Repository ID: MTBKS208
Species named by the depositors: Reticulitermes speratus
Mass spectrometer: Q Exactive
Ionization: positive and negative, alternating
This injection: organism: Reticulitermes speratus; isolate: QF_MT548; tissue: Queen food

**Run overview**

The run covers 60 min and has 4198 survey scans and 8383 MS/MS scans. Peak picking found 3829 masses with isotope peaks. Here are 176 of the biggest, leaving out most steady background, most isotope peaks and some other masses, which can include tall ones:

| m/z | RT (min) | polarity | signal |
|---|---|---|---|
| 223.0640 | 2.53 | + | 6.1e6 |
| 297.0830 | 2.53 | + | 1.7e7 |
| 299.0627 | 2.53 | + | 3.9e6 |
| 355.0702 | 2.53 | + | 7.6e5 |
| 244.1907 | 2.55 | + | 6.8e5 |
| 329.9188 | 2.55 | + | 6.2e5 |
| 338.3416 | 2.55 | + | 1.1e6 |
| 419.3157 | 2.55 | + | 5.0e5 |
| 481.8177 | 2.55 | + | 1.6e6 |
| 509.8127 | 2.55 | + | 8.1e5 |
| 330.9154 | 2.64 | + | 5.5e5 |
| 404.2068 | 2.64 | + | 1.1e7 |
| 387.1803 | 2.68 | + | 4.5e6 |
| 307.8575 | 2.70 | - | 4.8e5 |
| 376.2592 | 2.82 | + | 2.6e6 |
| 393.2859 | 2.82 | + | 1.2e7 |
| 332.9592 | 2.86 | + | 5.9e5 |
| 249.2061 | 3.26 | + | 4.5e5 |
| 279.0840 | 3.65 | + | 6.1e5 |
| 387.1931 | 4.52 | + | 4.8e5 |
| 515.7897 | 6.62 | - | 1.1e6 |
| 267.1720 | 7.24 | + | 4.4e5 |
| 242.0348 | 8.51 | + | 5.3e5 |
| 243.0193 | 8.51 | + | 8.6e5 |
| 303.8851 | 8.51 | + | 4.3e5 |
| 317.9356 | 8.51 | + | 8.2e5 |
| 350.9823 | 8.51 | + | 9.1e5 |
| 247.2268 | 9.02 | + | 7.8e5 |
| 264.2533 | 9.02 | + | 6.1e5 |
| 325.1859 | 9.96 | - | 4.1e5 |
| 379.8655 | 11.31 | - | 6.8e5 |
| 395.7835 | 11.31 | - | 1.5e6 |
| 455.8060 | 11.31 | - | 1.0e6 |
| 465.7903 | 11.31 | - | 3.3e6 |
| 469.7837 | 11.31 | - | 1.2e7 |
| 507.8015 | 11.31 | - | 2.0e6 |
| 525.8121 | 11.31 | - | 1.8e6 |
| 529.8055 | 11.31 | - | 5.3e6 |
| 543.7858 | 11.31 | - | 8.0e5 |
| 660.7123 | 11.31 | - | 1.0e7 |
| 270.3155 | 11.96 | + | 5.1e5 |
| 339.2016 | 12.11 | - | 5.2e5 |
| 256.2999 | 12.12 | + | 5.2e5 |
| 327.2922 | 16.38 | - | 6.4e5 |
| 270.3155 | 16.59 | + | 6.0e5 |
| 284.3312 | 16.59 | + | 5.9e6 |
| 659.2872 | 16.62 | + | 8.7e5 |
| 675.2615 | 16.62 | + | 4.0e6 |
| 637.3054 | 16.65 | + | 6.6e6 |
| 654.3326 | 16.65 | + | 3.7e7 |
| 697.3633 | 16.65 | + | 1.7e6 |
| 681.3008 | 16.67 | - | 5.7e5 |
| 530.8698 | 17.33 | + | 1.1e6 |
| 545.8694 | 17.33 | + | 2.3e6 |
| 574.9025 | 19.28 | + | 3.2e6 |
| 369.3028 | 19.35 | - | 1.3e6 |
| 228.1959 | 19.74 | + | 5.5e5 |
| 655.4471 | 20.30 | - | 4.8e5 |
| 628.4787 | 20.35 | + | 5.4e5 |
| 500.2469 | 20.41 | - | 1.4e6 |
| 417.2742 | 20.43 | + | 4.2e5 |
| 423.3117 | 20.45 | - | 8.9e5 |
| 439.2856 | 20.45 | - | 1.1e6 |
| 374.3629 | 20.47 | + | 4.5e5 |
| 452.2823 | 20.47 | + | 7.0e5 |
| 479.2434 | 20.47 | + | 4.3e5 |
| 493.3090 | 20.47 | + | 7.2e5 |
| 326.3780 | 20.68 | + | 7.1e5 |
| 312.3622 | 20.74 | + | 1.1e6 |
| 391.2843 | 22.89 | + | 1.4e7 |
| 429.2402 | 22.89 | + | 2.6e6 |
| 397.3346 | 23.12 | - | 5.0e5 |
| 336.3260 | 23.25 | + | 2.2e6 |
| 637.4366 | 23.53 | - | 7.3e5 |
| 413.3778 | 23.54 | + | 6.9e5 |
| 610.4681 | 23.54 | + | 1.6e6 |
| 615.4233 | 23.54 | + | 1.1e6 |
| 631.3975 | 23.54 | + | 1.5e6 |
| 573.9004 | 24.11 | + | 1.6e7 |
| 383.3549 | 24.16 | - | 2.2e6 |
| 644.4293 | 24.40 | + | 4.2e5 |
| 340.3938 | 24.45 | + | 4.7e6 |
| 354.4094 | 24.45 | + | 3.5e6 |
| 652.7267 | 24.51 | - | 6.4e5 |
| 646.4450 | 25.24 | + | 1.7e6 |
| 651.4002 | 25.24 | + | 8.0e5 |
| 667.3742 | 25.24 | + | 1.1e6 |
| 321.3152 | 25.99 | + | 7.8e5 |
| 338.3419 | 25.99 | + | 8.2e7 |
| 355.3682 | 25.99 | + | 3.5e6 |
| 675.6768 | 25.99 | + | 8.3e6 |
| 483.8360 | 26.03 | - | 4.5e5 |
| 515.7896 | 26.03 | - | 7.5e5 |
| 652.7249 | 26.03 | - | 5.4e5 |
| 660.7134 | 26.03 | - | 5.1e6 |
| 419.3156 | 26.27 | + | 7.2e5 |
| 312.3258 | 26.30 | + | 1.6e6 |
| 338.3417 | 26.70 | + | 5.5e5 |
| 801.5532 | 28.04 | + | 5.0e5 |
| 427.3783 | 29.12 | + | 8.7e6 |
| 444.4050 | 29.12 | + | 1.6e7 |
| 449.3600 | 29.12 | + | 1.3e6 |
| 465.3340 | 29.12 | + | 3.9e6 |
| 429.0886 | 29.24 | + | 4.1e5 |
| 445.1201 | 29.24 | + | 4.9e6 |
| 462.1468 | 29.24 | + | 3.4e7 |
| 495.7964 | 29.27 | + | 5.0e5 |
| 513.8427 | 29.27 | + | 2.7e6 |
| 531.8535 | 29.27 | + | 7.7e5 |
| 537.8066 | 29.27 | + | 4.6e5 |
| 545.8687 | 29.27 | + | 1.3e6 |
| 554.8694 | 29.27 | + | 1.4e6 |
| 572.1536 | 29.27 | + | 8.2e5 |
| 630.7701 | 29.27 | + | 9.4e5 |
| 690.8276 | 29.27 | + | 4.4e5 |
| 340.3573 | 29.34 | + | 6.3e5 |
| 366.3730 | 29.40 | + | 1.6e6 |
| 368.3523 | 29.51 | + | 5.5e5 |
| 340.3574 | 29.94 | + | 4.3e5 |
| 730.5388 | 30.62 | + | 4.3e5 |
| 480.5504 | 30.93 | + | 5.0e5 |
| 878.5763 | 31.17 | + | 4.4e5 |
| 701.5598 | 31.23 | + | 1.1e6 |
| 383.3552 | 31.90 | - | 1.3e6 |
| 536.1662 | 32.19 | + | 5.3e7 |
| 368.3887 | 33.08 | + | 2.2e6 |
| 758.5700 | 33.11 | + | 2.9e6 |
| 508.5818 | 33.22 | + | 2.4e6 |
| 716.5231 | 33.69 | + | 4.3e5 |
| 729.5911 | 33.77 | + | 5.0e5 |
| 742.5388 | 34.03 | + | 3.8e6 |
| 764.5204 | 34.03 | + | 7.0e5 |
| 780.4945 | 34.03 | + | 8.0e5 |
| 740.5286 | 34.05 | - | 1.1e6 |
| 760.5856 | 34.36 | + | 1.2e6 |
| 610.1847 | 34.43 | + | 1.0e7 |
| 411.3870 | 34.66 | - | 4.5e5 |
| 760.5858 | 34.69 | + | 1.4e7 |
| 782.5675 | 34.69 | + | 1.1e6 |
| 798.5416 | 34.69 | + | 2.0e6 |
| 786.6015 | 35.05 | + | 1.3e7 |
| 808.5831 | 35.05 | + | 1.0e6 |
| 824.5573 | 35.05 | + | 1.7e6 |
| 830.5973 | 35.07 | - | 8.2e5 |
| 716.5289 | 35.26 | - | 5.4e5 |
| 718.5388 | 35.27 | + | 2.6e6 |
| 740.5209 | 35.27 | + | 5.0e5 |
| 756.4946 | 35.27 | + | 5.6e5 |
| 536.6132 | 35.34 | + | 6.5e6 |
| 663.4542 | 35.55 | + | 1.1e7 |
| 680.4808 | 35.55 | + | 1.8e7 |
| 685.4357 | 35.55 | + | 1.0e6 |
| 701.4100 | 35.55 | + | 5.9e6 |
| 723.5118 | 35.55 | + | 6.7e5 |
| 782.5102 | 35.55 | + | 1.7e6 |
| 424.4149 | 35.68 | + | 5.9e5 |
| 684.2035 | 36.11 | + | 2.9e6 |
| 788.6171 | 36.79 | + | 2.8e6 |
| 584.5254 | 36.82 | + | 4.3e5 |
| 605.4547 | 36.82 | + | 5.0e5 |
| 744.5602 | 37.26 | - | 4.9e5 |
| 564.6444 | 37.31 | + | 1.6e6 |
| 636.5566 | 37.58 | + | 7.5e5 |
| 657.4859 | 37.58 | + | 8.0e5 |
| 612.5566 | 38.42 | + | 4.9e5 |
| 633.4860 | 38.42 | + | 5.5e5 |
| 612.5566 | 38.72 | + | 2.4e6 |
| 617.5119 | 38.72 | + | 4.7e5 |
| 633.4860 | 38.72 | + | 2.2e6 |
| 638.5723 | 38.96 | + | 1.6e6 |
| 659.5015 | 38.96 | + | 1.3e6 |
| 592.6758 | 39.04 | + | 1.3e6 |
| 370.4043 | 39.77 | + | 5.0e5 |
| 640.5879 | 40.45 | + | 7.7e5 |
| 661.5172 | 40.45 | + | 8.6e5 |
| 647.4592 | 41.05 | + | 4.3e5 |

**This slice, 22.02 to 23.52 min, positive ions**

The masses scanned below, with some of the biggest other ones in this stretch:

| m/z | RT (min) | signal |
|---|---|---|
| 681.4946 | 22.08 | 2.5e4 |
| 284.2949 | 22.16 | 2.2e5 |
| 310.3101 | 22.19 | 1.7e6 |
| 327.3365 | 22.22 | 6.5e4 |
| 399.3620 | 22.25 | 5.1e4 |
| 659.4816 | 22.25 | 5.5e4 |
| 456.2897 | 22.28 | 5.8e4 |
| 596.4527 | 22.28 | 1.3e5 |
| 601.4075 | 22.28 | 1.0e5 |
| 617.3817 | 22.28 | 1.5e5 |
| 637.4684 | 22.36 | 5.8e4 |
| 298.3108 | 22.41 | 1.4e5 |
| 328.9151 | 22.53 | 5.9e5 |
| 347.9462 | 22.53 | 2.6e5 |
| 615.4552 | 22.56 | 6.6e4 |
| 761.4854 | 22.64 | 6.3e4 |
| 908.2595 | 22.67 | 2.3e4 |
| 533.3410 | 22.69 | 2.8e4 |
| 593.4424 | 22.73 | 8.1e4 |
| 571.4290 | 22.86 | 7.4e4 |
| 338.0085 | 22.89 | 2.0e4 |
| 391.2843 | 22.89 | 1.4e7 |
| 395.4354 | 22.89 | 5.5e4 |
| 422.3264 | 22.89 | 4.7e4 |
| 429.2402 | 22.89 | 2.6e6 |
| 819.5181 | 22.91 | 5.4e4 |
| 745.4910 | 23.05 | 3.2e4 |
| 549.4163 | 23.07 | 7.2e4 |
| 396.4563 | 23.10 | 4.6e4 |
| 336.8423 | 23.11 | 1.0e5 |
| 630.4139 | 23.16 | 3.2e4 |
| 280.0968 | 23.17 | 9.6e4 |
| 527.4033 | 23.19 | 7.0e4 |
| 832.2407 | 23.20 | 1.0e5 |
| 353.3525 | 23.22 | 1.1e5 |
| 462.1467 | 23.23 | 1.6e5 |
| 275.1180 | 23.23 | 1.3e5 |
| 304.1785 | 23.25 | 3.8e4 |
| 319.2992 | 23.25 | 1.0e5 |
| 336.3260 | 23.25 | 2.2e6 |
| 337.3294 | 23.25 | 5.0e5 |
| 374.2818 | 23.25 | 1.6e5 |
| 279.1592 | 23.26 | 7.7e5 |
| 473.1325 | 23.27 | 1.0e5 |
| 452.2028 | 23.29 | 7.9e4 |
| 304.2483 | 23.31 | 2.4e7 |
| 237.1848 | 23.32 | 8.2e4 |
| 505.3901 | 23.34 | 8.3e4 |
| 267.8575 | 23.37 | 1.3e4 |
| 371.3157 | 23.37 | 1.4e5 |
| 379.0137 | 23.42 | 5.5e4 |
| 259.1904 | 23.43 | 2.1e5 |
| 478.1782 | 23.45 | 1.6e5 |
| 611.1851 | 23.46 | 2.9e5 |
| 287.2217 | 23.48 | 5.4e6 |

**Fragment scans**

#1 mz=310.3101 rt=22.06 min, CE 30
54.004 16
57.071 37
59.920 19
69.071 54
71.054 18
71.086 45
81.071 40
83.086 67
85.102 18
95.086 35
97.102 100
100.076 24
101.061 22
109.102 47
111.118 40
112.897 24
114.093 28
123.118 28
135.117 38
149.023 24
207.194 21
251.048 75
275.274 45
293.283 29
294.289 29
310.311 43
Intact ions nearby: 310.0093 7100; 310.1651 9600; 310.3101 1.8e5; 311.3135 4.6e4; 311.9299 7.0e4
Likely the lipid FA 20:1 amide (C20H39NO, [M+H]+). Estimated probability 0.74.
Annotated peaks: 57.071 C4H9+; 69.071 C5H9+; 71.086 C5H11+; 81.071 C6H9+; 83.086 C6H11+; 85.102 C6H13+; 95.086 C7H11+; 97.102 C7H13+; 100.076 C5H10NO+; 109.102 C8H13+; 111.118 C8H15+; 123.118 C9H15+; 135.117 C10H15+; 275.274 C20H35+ loss of H2O + NH3; 310.311 C20H40NO+ (precursor)

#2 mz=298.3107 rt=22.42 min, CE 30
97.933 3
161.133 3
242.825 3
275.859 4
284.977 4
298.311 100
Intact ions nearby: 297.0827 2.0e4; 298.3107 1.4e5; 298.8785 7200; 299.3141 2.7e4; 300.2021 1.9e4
Ion formula probably C19H40NO+.

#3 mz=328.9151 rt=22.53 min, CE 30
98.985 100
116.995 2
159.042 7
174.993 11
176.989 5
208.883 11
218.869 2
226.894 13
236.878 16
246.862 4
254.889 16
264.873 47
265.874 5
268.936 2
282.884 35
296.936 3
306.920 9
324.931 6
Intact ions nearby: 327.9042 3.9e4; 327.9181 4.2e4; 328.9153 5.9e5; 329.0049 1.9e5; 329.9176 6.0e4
Likely inorganic or metal-containing ion. Estimated probability 0.80.

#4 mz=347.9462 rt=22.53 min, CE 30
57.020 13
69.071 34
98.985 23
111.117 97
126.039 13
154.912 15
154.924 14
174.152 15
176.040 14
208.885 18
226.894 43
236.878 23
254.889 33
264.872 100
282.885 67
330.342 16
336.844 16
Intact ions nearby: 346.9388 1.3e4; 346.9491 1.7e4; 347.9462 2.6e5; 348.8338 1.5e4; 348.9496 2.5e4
Likely inorganic or metal-containing ion. Estimated probability 0.80.

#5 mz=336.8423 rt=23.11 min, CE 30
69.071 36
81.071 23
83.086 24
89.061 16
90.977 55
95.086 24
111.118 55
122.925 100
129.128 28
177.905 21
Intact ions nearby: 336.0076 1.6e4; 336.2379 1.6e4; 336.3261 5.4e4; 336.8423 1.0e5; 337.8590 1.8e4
Likely inorganic or metal-containing ion. Estimated probability 0.80.

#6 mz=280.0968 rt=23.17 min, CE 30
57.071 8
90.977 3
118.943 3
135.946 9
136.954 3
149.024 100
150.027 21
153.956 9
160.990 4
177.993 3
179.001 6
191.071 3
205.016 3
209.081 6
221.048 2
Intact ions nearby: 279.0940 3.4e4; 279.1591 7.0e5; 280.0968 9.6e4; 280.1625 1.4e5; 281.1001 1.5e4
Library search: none. Formula candidates: C17H14NO3+, score 0.58. The first would be C17H13NO3 as [M+H]+. The spectrum may be mixed.

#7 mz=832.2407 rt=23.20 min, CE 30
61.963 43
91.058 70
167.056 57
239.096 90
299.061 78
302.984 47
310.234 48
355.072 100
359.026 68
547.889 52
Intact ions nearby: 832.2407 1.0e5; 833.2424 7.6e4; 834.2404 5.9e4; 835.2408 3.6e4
Likely siloxane background ion. Estimated probability 0.95.

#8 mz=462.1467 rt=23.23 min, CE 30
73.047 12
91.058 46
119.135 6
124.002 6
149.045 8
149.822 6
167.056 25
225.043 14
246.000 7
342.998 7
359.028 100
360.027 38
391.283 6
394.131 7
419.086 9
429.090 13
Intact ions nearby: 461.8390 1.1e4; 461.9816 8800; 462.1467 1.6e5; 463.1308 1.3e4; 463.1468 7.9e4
Likely siloxane background ion. Estimated probability 0.95.

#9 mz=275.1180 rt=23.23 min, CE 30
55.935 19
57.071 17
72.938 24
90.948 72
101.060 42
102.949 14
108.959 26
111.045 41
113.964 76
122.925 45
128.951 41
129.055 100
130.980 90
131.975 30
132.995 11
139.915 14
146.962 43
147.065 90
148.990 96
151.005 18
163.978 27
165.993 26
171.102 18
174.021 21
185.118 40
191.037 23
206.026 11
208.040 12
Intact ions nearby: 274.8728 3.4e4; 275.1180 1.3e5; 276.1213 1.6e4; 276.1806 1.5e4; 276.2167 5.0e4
Likely iron adduct ion: FeC11H25NO3+. Estimated probability 0.91.

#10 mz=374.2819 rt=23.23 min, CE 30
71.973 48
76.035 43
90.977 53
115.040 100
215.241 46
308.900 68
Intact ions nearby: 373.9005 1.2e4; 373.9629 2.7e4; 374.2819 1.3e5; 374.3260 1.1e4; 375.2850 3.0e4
Composition C22H41KNO+; not identified further. Another ion of the same compound would help confirm this. Some main peaks are unassigned, so the spectrum may be mixed.

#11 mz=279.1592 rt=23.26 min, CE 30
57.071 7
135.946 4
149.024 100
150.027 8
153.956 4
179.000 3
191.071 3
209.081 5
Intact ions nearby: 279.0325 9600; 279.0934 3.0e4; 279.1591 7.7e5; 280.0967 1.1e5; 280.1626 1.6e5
[M+H]+ of C16H22O4; a weak lead is Dibutyl phthalate, CCCCOC(=O)c1ccccc1C(=O)OCCCC or something close to it. Estimated probability 0.54. Class: Benzene and substituted derivatives.
Annotated peaks: 57.071 C4H9+; 149.024 C8H5O3+; 209.081 C11H13O4+ loss of C5H10

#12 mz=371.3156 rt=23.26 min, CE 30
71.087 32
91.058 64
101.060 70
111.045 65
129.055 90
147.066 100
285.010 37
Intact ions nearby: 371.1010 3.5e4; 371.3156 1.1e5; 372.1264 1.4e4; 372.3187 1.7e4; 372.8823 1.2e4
Likely Di(2-ethylhexyl) adipate, CCCCC(CC)COC(=O)CCCCC(=O)OCC(CC)CCCC (C22H42O4, [M+H]+). Estimated probability 0.73. Class: Fatty Acyls.
Annotated peaks: 71.087 C5H11+; 101.060 C5H9O2+; 111.045 C6H7O2+; 129.055 C6H9O3+; 147.066 C6H11O4+
Structure candidates for C22H42O4 [M+H]+, most likely first: Di(2-ethylhexyl) adipate, CCCCC(CC)COC(=O)CCCCC(=O)OCC(CC)CCCC (0.73); Dioctyl adipate, CCCCCCCCOC(=O)CCCCC(=O)OCCCCCCCC (0.07); none of these (0.20)

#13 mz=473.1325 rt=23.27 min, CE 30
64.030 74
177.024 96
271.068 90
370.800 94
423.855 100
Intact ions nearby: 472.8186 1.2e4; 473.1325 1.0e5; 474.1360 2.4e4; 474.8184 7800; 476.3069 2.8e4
Composition C21H26KN2O8+; not identified further. Another ion of the same compound would help confirm this. Some main peaks are unassigned, so the spectrum may be mixed.

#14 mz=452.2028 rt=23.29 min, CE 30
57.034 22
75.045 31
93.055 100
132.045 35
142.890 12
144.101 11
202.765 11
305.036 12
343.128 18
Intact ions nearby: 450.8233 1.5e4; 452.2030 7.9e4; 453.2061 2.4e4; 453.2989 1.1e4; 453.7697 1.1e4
Likely formula C21H26N2O8 ([M+NH4]+, ion C21H30N3O8+). Estimated probability 0.91. Class: Benzene and substituted derivatives.
Annotated peaks: 57.034 C3H5O+; 75.045 C3H7O2+; 93.055 C3H9O3+; 132.045 C8H6NO+
Structure candidates for C21H26N2O8 [M+NH4]+, most likely first: O=C(Nc1ccc(Cc2ccc(NC(=O)OCC(O)CO)cc2)cc1)OCC(O)CO (in silico) (0.21); O=C(Nc1ccc(Cc2ccc(NC(=O)OC(CO)CO)cc2)cc1)OC(CO)CO (0.06); none of these (0.73)

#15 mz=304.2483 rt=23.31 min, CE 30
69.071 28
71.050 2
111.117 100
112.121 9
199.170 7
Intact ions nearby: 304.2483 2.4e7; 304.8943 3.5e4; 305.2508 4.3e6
Likely 2,2,4-Trimethyl-1,3-pentadienol diisobutyrate, CC(C)C(=O)OCC(C)(C)C(OC(=O)C(C)C)C(C)C (C16H30O4, [M+NH4]+). Estimated probability 0.87. Class: Carboxylic acids and derivatives.
Annotated peaks: 69.071 C5H9+; 111.117 C8H15+; 199.170 C12H23O2+
Structure candidates for C16H30O4 [M+NH4]+, most likely first: 2,2,4-Trimethyl-1,3-pentadienol diisobutyrate, CC(C)C(=O)OCC(C)(C)C(OC(=O)C(C)C)C(C)C (0.87); (3-butanoyloxy-2,2,4-trimethylpentyl) butanoate, CCCC(=O)OCC(C)(C)C(OC(=O)CCC)C(C)C (0.04); none of these (0.09)

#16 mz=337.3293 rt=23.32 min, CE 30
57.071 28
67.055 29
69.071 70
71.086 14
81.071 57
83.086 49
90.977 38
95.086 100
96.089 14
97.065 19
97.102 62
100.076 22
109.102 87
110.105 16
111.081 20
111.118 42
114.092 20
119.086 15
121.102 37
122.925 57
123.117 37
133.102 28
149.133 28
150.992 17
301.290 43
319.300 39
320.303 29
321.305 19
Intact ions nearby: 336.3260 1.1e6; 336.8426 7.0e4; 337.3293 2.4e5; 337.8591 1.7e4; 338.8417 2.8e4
Ion formula probably C22H42NO+. What was isolated is the M+1 isotope of that ion. Estimated probability 0.75.

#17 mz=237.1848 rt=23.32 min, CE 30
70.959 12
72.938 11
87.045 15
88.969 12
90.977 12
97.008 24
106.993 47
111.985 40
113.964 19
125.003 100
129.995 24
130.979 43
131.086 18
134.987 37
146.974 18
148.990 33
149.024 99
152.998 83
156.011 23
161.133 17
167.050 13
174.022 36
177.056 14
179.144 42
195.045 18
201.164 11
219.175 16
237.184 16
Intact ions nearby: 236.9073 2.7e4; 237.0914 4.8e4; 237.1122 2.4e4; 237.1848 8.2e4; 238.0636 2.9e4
Ion formula probably C15H25O2+. The call may need more than this one scan. Some main peaks are unassigned, so the spectrum may be mixed. The spectrum may be mixed.

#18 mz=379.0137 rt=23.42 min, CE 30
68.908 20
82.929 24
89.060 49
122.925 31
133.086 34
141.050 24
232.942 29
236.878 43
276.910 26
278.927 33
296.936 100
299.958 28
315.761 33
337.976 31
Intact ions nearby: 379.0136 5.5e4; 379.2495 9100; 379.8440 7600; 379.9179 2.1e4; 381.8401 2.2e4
Likely inorganic or metal-containing ion. Estimated probability 0.65.

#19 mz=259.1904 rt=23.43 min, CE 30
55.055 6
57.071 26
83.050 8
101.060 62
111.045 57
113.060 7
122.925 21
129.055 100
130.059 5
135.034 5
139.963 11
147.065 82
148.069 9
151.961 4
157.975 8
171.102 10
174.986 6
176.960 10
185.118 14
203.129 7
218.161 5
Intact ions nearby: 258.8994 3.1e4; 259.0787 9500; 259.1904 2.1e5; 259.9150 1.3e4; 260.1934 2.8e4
Likely formula C14H26O4 ([M+H]+, ion C14H27O4+). Estimated probability 0.98.
Annotated peaks: 55.055 C4H7+; 57.071 C4H9+; 83.050 C5H7O+; 101.060 C5H9O2+; 111.045 C6H7O2+; 113.060 C6H9O2+; 129.055 C6H9O3+; 147.065 C6H11O4+; 171.102 C9H15O3+ loss of C5H12O; 185.118 C10H17O3+ loss of C4H10O; 203.129 C10H19O4+ loss of C4H8

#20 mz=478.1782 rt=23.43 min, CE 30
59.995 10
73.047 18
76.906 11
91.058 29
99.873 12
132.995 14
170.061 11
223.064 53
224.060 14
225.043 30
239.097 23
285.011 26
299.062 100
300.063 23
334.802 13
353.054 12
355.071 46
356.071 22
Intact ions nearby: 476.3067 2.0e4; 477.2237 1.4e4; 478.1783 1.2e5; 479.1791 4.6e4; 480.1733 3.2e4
Likely siloxane background ion. Estimated probability 0.95.

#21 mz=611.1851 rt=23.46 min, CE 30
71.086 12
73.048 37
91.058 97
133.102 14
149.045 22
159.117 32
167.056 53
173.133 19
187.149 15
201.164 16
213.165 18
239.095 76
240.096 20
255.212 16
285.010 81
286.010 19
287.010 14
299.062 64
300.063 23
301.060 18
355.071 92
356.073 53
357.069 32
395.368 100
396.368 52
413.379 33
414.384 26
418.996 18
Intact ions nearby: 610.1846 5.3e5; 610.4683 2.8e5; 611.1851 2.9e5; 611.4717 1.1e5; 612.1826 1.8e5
Likely siloxane background ion. Estimated probability 0.95. The spectrum may be mixed.

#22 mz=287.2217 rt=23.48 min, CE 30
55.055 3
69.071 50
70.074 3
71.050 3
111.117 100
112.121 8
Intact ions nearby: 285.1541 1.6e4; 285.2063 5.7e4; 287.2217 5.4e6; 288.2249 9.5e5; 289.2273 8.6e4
Putatively 2,2,4-Trimethyl-1,3-pentadienol diisobutyrate (C16H30O4, [M+H]+): C(C)(C)C(OC(=O)C(C)C)C(C)(C)COC(=O)C(C)C. Compound class: Carboxylic acids and derivatives.
Annotated peaks: 55.055 C4H7+; 69.071 C5H9+; 71.050 C4H7O+; 111.117 C8H15+

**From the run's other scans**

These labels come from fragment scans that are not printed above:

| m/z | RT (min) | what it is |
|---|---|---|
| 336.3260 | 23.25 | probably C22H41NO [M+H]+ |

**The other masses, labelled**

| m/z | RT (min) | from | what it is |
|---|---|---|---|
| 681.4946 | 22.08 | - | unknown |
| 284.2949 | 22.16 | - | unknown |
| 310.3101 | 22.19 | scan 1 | likely FA 20:1 amide, C20H39NO [M+H]+ |
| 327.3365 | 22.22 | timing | probably [M+NH4]+ of the molecule that gives 310.3101 (likely FA 20:1 amide) |
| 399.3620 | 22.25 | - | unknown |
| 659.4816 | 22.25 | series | likely a PEG-type polymer or detergent, one of a series with steps of C2H4O |
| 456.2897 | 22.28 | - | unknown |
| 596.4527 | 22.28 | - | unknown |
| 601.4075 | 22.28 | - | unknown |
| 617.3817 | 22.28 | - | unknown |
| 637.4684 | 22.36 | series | likely a PEG-type polymer or detergent, one of a series with steps of C2H4O |
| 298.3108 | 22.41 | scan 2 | tentatively C19H40NO+ |
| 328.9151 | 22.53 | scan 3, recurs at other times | probably an inorganic or metal-containing ion (perhaps background, or a peak's tail) |
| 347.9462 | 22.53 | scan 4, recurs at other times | probably an inorganic or metal-containing ion (perhaps background, or a peak's tail) |
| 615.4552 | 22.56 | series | likely a PEG-type polymer or detergent, one of a series with steps of C2H4O |
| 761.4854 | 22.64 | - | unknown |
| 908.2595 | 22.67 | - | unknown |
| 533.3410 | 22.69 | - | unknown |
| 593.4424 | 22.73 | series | likely a PEG-type polymer or detergent, one of a series with steps of C2H4O |
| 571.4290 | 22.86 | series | likely a PEG-type polymer or detergent, one of a series with steps of C2H4O |
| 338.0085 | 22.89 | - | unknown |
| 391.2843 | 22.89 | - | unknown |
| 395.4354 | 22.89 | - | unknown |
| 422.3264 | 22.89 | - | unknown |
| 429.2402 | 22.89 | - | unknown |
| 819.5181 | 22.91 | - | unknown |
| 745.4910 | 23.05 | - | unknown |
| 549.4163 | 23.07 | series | likely a PEG-type polymer or detergent, one of a series with steps of C2H4O |
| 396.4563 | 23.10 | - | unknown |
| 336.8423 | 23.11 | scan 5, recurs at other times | probably an inorganic or metal-containing ion (perhaps background, or a peak's tail) |
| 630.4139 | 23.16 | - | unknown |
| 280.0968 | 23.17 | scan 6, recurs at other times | unknown (perhaps background, or a peak's tail) |
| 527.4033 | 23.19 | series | likely a PEG-type polymer or detergent, one of a series with steps of C2H4O |
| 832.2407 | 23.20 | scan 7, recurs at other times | probably a siloxane background ion (perhaps background, or a peak's tail) |
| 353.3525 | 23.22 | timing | probably [M+NH4]+ of the molecule that gives 336.3260 (C22H41NO) |
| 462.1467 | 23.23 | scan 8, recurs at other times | probably a siloxane background ion (perhaps background, or a peak's tail) |
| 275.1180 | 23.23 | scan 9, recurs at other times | probably an iron adduct ion (perhaps background, or a peak's tail) |
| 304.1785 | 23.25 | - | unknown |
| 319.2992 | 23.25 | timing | probably [M+H-NH3]+ of the molecule that gives 336.3260 (C22H41NO) |
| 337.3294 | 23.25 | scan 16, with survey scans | probably an isotope peak of 336.3260 |
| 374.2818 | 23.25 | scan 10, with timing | probably [M+K]+ of the molecule that gives 336.3260 (C22H41NO) |
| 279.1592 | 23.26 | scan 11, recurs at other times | tentatively Dibutyl phthalate or an isomer, C16H22O4 [M+H]+, usually a lab contaminant (perhaps background, or a peak's tail) |
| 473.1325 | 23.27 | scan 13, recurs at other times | probably C21H26KN2O8+ (the spectrum may be mixed) (perhaps background, or a peak's tail) |
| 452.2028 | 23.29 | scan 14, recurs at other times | probably C21H26N2O8 [M+NH4]+ (perhaps background, or a peak's tail) |
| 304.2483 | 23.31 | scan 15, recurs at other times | likely 2,2,4-Trimethyl-1,3-pentadienol diisobutyrate, C16H30O4 [M+NH4]+, usually a lab contaminant (perhaps background, or a peak's tail) |
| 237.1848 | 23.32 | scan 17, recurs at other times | tentatively C15H25O2+ (the spectrum may be mixed) (perhaps background, or a peak's tail) |
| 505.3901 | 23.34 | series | likely a PEG-type polymer or detergent, one of a series with steps of C2H4O |
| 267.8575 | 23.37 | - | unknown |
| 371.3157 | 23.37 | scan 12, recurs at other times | likely Di(2-ethylhexyl) adipate, C22H42O4 [M+H]+, usually a lab contaminant (perhaps background, or a peak's tail) |
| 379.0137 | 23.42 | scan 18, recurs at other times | probably an inorganic or metal-containing ion (perhaps background, or a peak's tail) |
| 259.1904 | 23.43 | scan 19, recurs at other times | probably C14H26O4 [M+H]+ (perhaps background, or a peak's tail) |
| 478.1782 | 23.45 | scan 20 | probably a siloxane background ion |
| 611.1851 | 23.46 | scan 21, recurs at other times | probably a siloxane background ion (perhaps background, or a peak's tail) |
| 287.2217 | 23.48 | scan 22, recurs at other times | putatively 2,2,4-Trimethyl-1,3-pentadienol diisobutyrate, C16H30O4 [M+H]+, usually a lab contaminant (perhaps background, or a peak's tail) |

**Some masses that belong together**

- At 22.19 min, 2 masses probably come from one molecule, likely FA 20:1 amide (C20H39NO): 310.3101 [M+H]+ and 327.3365 [M+NH4]+.
- At 23.25 min, 4 masses probably come from one molecule, C22H41NO: 336.3260 [M+H]+, 353.3525 [M+NH4]+, 374.2818 [M+K]+ and 319.2992 [M+H-NH3]+.